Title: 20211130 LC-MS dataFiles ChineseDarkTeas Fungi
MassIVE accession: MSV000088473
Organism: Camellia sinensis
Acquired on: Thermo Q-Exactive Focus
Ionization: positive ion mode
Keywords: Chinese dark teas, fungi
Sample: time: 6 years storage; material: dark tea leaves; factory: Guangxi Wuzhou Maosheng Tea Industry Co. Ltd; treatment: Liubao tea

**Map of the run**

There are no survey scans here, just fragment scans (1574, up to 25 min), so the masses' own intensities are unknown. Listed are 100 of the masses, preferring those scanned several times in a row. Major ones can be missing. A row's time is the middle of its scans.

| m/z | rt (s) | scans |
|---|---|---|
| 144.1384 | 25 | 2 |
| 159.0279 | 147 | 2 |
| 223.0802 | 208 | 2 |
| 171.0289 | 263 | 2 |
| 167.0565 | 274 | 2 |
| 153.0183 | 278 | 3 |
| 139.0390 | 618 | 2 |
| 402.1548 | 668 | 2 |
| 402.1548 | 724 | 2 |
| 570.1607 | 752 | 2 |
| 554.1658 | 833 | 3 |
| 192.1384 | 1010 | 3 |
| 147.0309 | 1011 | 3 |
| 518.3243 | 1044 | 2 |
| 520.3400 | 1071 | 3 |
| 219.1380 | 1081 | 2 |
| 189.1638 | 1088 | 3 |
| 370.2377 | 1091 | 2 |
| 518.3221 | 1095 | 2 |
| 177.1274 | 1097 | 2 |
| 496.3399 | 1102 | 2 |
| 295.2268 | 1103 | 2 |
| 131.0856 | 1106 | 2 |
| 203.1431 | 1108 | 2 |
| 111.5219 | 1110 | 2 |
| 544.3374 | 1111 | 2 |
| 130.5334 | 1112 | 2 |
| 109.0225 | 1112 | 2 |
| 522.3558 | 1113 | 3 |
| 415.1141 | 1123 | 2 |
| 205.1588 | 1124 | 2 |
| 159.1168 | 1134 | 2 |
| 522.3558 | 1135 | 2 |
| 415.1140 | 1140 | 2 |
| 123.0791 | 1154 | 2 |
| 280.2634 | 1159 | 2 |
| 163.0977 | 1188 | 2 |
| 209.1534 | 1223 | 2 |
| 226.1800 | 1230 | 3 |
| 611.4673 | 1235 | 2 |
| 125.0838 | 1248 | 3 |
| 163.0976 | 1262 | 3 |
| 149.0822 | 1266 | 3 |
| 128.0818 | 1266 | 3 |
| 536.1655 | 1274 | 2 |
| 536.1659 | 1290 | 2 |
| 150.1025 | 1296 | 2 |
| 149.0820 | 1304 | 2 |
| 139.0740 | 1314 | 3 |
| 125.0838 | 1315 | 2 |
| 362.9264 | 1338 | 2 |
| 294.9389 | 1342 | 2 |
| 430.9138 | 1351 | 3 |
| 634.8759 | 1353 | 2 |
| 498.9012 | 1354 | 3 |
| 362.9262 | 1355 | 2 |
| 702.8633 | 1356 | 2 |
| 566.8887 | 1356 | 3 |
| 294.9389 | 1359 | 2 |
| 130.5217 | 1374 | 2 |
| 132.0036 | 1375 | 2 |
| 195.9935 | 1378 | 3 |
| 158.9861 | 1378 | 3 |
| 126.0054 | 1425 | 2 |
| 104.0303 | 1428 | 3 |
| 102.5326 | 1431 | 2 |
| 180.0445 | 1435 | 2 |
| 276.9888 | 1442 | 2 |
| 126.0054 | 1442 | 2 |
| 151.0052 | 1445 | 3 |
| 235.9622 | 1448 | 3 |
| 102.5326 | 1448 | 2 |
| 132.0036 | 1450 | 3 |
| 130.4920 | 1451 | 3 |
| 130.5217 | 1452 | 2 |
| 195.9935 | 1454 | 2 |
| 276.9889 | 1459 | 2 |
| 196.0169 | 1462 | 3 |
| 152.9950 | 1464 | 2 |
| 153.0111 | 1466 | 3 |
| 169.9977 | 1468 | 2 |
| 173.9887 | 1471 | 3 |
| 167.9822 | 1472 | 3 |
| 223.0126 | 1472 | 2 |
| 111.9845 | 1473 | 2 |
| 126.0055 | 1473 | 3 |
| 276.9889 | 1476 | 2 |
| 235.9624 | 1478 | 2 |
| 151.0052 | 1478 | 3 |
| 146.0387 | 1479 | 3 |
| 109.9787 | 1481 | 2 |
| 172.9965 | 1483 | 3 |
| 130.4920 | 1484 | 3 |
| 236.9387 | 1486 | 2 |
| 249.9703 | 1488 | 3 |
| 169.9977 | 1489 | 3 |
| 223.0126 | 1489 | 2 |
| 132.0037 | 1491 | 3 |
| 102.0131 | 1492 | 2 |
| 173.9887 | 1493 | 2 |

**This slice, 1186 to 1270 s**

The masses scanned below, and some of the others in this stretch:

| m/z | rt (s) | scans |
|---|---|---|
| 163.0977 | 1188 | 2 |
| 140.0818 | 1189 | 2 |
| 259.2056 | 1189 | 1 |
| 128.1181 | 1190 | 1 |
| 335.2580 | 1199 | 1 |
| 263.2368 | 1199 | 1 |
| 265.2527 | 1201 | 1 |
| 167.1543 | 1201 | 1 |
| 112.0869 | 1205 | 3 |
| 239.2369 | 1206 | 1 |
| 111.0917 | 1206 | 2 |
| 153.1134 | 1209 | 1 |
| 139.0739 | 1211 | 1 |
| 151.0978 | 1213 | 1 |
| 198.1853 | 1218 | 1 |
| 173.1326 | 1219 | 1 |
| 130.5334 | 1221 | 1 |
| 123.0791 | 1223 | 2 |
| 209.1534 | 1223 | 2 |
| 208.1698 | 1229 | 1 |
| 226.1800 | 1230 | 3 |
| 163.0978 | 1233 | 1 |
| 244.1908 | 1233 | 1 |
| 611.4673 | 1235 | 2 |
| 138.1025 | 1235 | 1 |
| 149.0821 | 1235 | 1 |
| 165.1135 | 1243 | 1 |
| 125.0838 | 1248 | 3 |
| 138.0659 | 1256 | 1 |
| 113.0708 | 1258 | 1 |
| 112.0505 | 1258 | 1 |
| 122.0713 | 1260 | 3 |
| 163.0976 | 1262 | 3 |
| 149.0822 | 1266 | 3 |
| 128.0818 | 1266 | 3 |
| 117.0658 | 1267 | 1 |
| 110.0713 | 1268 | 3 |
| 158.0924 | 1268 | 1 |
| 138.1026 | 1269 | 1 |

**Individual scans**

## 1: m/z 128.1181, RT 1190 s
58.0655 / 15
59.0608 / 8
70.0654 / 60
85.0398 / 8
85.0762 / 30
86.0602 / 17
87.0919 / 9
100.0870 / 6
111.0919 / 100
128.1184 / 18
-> Ion C6H14N3+, likely [M+H]+ of C6H13N3; structure open.
Annotated peaks:
58.0655 C3H8N+ loss of C3H6N2
59.0608 C2H7N2+ loss of C4H7N
70.0654 C4H8N+ loss of C2H6N2
85.0762 C4H9N2+ loss of C2H5N
87.0919 C4H11N2+ loss of C2H3N
100.0870 C4H10N3+ loss of C2H4
111.0919 C6H11N2+ loss of NH3
128.1184 precursor
Candidates for C6H13N3 [M+H]+, with the chance of each:
2-(2-methyl-4,5-dihydroimidazol-1-yl)ethanamine, CC1=NCCN1CCN, p=0.23
(2-methyl-1,4,5,6-tetrahydropyrimidin-6-yl)methanamine, CC1=NCCC(CN)N1, p=0.06
2,6-dimethyl-1,4,5,6-tetrahydropyrimidin-4-amine, CC1=NC(N)CC(C)N1, p=0.04
other, p=0.67

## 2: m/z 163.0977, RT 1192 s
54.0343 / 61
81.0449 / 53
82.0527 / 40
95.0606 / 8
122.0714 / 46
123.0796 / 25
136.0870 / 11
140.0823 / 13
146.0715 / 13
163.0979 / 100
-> Ion formula C8H11N4+; adduct and structure open.
Annotated peaks:
54.0343 C3H4N+ loss of C5H7N3
81.0449 C4H5N2+ loss of C4H6N2
95.0606 C5H7N2+ loss of C3H4N2
122.0714 C6H8N3+ loss of C2H3N
123.0796 C6H9N3+•
136.0870 C7H10N3+ loss of HCN
146.0715 C8H8N3+ loss of NH3
163.0979 precursor

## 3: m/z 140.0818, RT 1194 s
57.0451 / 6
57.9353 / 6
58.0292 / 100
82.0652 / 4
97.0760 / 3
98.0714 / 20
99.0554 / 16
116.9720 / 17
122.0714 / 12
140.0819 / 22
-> Ion formula C6H10N3O+; adduct and structure open.
Annotated peaks:
57.0451 C2H5N2+ loss of C4H5NO
58.0292 C2H4NO+ loss of C4H6N2
98.0714 C4H8N3+ loss of C2H2O
99.0554 C4H7N2O+ loss of C2H3N
122.0714 C6H8N3+ loss of H2O
140.0819 precursor

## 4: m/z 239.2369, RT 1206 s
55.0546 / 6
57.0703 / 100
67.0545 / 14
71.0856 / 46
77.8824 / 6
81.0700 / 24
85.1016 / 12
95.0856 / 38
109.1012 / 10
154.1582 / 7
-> Ion formula C16H31O+; adduct and structure open. Class: Fatty Acyls.
Annotated peaks:
55.0546 C4H7+ loss of C12H24O
57.0703 C4H9+ loss of C12H22O
67.0545 C5H7+ loss of C11H24O
71.0856 C5H11+ loss of C11H20O
81.0700 C6H9+ loss of C10H22O
85.1016 C6H13+ loss of C10H18O
95.0856 C7H11+ loss of C9H20O
109.1012 C8H13+ loss of C8H18O

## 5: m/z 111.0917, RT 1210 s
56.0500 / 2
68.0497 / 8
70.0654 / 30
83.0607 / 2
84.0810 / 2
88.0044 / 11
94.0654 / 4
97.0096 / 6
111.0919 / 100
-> Ion formula C6H11N2+; adduct and structure open.
Annotated peaks:
56.0500 C3H6N+ loss of C3H5N
68.0497 C4H6N+ loss of C2H5N
70.0654 C4H8N+ loss of C2H3N
83.0607 C4H7N2+ loss of C2H4
84.0810 C5H10N+ loss of HCN
94.0654 C6H8N+ loss of NH3
111.0919 precursor

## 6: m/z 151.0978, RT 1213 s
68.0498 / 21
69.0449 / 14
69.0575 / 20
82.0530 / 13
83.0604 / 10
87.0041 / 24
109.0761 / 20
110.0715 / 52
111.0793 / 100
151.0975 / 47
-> Ion formula C7H11N4+; adduct and structure open.
Annotated peaks:
68.0498 C4H6N+ loss of C3H5N3
69.0449 C3H5N2+ loss of C4H6N2
83.0604 C4H7N2+ loss of C3H4N2
109.0761 C6H9N2+ loss of CH2N2
110.0715 C5H8N3+ loss of C2H3N
151.0975 precursor

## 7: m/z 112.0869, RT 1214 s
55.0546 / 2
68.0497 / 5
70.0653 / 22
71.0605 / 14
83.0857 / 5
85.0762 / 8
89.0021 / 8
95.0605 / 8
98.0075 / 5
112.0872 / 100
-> Ion formula C5H10N3+; adduct and structure open.
Annotated peaks:
55.0546 C4H7+ loss of CH3N3
68.0497 C4H6N+ loss of CH4N2
70.0653 C4H8N+ loss of CH2N2
71.0605 C3H7N2+ loss of C2H3N
85.0762 C4H9N2+ loss of HCN
95.0605 C5H7N2+ loss of NH3
112.0872 precursor

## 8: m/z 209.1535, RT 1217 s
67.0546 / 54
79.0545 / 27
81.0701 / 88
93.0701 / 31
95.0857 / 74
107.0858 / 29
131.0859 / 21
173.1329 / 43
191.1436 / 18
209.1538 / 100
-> Ion formula C13H21O2+; adduct and structure open.
Annotated peaks:
67.0546 C5H7+ loss of C8H14O2
79.0545 C6H7+ loss of C7H14O2
81.0701 C6H9+ loss of C7H12O2
93.0701 C7H9+ loss of C6H12O2
95.0857 C7H11+ loss of C6H10O2
107.0858 C8H11+ loss of C5H10O2
131.0859 C10H11+
173.1329 C13H17+ loss of 2 H2O
191.1436 C13H19O+ loss of H2O
209.1538 precursor

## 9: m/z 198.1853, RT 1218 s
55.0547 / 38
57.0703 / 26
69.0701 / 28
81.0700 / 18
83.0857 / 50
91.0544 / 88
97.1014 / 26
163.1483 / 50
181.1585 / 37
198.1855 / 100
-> Ion formula C12H24NO+; adduct and structure open. Class: Fatty Acyls.
Annotated peaks:
55.0547 C4H7+ loss of C8H17NO
57.0703 C4H9+ loss of C8H15NO
69.0701 C5H9+ loss of C7H15NO
81.0700 C6H9+ loss of C6H15NO
83.0857 C6H11+ loss of C6H13NO
91.0544 C7H7+
97.1014 C7H13+ loss of C5H11NO
163.1483 C12H19+ loss of H2O + NH3
181.1585 C12H21O+ loss of NH3
198.1855 precursor
Candidates for C12H25NO2 [M+H-H2O]+, with the chance of each:
3-hydroxydodecanamide, CCCCCCCCCC(O)CC(N)=O, p=0.07
CCCCCCC(O)CCCCC(N)=O (in silico), p=0.03
other, p=0.90

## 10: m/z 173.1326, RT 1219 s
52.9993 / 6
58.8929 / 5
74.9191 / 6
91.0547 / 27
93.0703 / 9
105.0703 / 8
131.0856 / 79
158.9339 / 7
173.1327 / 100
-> Ion formula C13H17+; adduct and structure open.
Annotated peaks:
91.0547 C7H7+ loss of C6H10
93.0703 C7H9+ loss of C6H8
105.0703 C8H9+ loss of C5H8
131.0856 C10H11+ loss of C3H6
173.1327 precursor

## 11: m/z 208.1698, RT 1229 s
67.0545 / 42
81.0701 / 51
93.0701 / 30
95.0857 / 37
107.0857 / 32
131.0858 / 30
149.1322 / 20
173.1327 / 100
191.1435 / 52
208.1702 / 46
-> Ion formula C13H22NO+; adduct and structure open.
Annotated peaks:
67.0545 C5H7+ loss of C8H15NO
81.0701 C6H9+ loss of C7H13NO
93.0701 C7H9+ loss of C6H13NO
95.0857 C7H11+ loss of C6H11NO
107.0857 C8H11+ loss of C5H11NO
131.0858 C10H11+
149.1322 C11H17+ loss of C2H5NO
173.1327 C13H17+ loss of H2O + NH3
191.1435 C13H19O+ loss of NH3
208.1702 precursor

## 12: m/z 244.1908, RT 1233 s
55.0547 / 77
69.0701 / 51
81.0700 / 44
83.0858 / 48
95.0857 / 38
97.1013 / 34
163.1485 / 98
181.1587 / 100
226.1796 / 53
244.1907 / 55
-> Ion formula C13H26NO3+; adduct and structure open.
Annotated peaks:
55.0547 C4H7+ loss of C9H19NO3
69.0701 C5H9+ loss of C8H17NO3
81.0700 C6H9+ loss of C7H17NO3
83.0858 C6H11+ loss of C7H15NO3
95.0857 C7H11+ loss of C6H15NO3
97.1013 C7H13+ loss of C6H13NO3
163.1485 C12H19+
181.1587 C12H21O+ loss of CH5NO2
226.1796 C13H24NO2+ loss of H2O
244.1907 precursor
Candidates for C13H25NO3 [M+H]+, with the chance of each:
13-amino-13-oxotridecanoic acid, NC(=O)CCCCCCCCCCCC(=O)O (in silico), p=0.11
other, p=0.89

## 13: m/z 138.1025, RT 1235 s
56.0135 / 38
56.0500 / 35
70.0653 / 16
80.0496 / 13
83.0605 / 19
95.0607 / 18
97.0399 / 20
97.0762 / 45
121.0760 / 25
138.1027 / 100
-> Ion formula C7H12N3+; adduct and structure open.
Annotated peaks:
56.0500 C3H6N+ loss of C4H6N2
70.0653 C4H8N+ loss of C3H4N2
80.0496 C5H6N+ loss of C2H6N2
83.0605 C4H7N2+ loss of C3H5N
95.0607 C5H7N2+ loss of C2H5N
97.0762 C5H9N2+ loss of C2H3N
121.0760 C7H9N2+ loss of NH3
138.1027 precursor

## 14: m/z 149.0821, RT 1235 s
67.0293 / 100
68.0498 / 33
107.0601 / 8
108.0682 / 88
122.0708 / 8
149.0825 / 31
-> Ion formula C7H9N4+; adduct and structure open.
Annotated peaks:
67.0293 C3H3N2+ loss of C4H6N2
68.0498 C4H6N+ loss of C3H3N3
107.0601 C6H7N2+ loss of CH2N2
108.0682 C6H8N2+•
122.0708 C6H8N3+ loss of HCN
149.0825 precursor

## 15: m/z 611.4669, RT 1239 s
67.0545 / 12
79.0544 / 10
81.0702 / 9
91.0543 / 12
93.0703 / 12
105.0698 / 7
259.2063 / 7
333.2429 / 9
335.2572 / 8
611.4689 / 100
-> Ion formula C39H63O5+; adduct and structure open.
Annotated peaks:
67.0545 C5H7+
79.0544 C6H7+
81.0702 C6H9+
91.0543 C7H7+
93.0703 C7H9+
105.0698 C8H9+
259.2063 C18H27O+
333.2429 C21H33O3+
611.4689 precursor

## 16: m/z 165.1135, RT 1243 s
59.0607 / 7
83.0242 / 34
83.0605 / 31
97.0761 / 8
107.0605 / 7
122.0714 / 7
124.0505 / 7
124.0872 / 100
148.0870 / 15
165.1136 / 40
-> Ion formula C8H13N4+; adduct and structure open.
Annotated peaks:
59.0607 C2H7N2+ loss of C6H6N2
83.0605 C4H7N2+ loss of C4H6N2
97.0761 C5H9N2+ loss of C3H4N2
107.0605 C6H7N2+ loss of C2H6N2
122.0714 C6H8N3+ loss of C2H5N
124.0872 C6H10N3+ loss of C2H3N
148.0870 C8H10N3+ loss of NH3
165.1136 precursor

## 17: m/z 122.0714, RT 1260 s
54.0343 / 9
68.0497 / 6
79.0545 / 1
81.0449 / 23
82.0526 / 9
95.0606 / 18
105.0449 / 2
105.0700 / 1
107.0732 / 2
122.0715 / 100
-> Ion formula C6H8N3+; adduct and structure open.
Annotated peaks:
54.0343 C3H4N+ loss of C3H4N2
68.0497 C4H6N+ loss of C2H2N2
81.0449 C4H5N2+ loss of C2H3N
95.0606 C5H7N2+ loss of HCN
105.0449 C6H5N2+ loss of NH3
122.0715 precursor

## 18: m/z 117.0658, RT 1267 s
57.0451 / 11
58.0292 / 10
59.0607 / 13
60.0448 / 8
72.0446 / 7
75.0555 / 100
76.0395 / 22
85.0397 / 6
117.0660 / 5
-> Ion C4H9N2O2+, likely [M+H]+ of C4H8N2O2; structure open.
Annotated peaks:
57.0451 C2H5N2+ loss of C2H4O2
58.0292 C2H4NO+ loss of C2H5NO
59.0607 C2H7N2+ loss of C2H2O2
60.0448 C2H6NO+ loss of C2H3NO
72.0446 C3H6NO+ loss of CH3NO
75.0555 C2H7N2O+ loss of C2H2O
76.0395 C2H6NO2+ loss of C2H3N
85.0397 C3H5N2O+ loss of CH4O
117.0660 precursor
Candidates for C4H8N2O2 [M+H]+, with the chance of each:
N-[(Z)-methoxyiminomethyl]acetamide, CON=CNC(C)=O, p=0.08
CC(=O)NNC(C)=O, p=0.07
methyl N'-acetylcarbamimidate, COC(N)=NC(C)=O, p=0.05
other, p=0.80

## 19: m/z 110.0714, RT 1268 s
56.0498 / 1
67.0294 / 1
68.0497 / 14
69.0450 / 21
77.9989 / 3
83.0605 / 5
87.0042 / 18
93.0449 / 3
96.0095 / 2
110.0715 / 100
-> Ion formula C5H8N3+; adduct and structure open.
Annotated peaks:
56.0498 C3H6N+ loss of C2H2N2
67.0294 C3H3N2+ loss of C2H5N
68.0497 C4H6N+ loss of CH2N2
69.0450 C3H5N2+ loss of C2H3N
83.0605 C4H7N2+ loss of HCN
93.0449 C5H5N2+ loss of NH3
110.0715 precursor

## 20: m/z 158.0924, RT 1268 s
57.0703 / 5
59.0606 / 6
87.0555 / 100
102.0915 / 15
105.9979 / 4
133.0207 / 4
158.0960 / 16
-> Ion formula C6H12N3O2+; adduct and structure open.
Annotated peaks:
57.0703 C4H9+ loss of C2H3N3O2
59.0606 C2H7N2+ loss of C4H5NO2
87.0555 C3H7N2O+ loss of C3H5NO
102.0915 C5H12NO+ loss of CN2O

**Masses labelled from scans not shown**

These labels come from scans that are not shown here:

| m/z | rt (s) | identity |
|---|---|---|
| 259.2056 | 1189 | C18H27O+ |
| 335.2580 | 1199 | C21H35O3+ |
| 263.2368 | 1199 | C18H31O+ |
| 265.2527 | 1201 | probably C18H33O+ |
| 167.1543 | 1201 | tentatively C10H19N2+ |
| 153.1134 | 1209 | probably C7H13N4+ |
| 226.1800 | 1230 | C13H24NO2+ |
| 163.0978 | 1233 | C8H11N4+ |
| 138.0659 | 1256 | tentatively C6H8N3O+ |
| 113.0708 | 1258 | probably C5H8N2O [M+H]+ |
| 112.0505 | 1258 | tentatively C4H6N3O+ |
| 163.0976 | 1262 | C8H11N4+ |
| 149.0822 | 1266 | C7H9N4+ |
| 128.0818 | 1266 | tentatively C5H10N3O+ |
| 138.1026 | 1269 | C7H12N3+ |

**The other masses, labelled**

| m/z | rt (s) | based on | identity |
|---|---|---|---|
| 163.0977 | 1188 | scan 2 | C8H11N4+ |
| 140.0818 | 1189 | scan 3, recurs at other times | C6H10N3O+ (perhaps background, or a peak's tail) |
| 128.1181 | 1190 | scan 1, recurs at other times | probably C6H13N3 [M+H]+ (perhaps background, or a peak's tail) |
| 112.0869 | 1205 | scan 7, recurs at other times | C5H10N3+ (perhaps background, or a peak's tail) |
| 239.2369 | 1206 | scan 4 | C16H31O+ |
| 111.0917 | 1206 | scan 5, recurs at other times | C6H11N2+ (perhaps background, or a peak's tail) |
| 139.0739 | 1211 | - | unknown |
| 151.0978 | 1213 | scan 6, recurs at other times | C7H11N4+ (perhaps background, or a peak's tail) |
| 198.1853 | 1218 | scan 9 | C12H24NO+ |
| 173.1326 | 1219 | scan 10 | C13H17+ |
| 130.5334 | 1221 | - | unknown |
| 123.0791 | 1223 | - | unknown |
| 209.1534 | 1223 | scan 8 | C13H21O2+ |
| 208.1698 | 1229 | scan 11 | C13H22NO+ |
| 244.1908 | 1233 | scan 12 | C13H26NO3+ |
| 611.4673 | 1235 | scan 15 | C39H63O5+ |
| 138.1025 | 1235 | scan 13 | C7H12N3+ |
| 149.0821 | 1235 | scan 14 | C7H9N4+ |
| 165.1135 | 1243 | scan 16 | C8H13N4+ |
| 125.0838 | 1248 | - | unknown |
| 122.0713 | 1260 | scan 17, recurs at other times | C6H8N3+ (perhaps background, or a peak's tail) |
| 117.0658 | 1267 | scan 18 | probably C4H8N2O2 [M+H]+ |
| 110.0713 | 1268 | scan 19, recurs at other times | C5H8N3+ (perhaps background, or a peak's tail) |
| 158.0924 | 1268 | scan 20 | C6H12N3O2+ |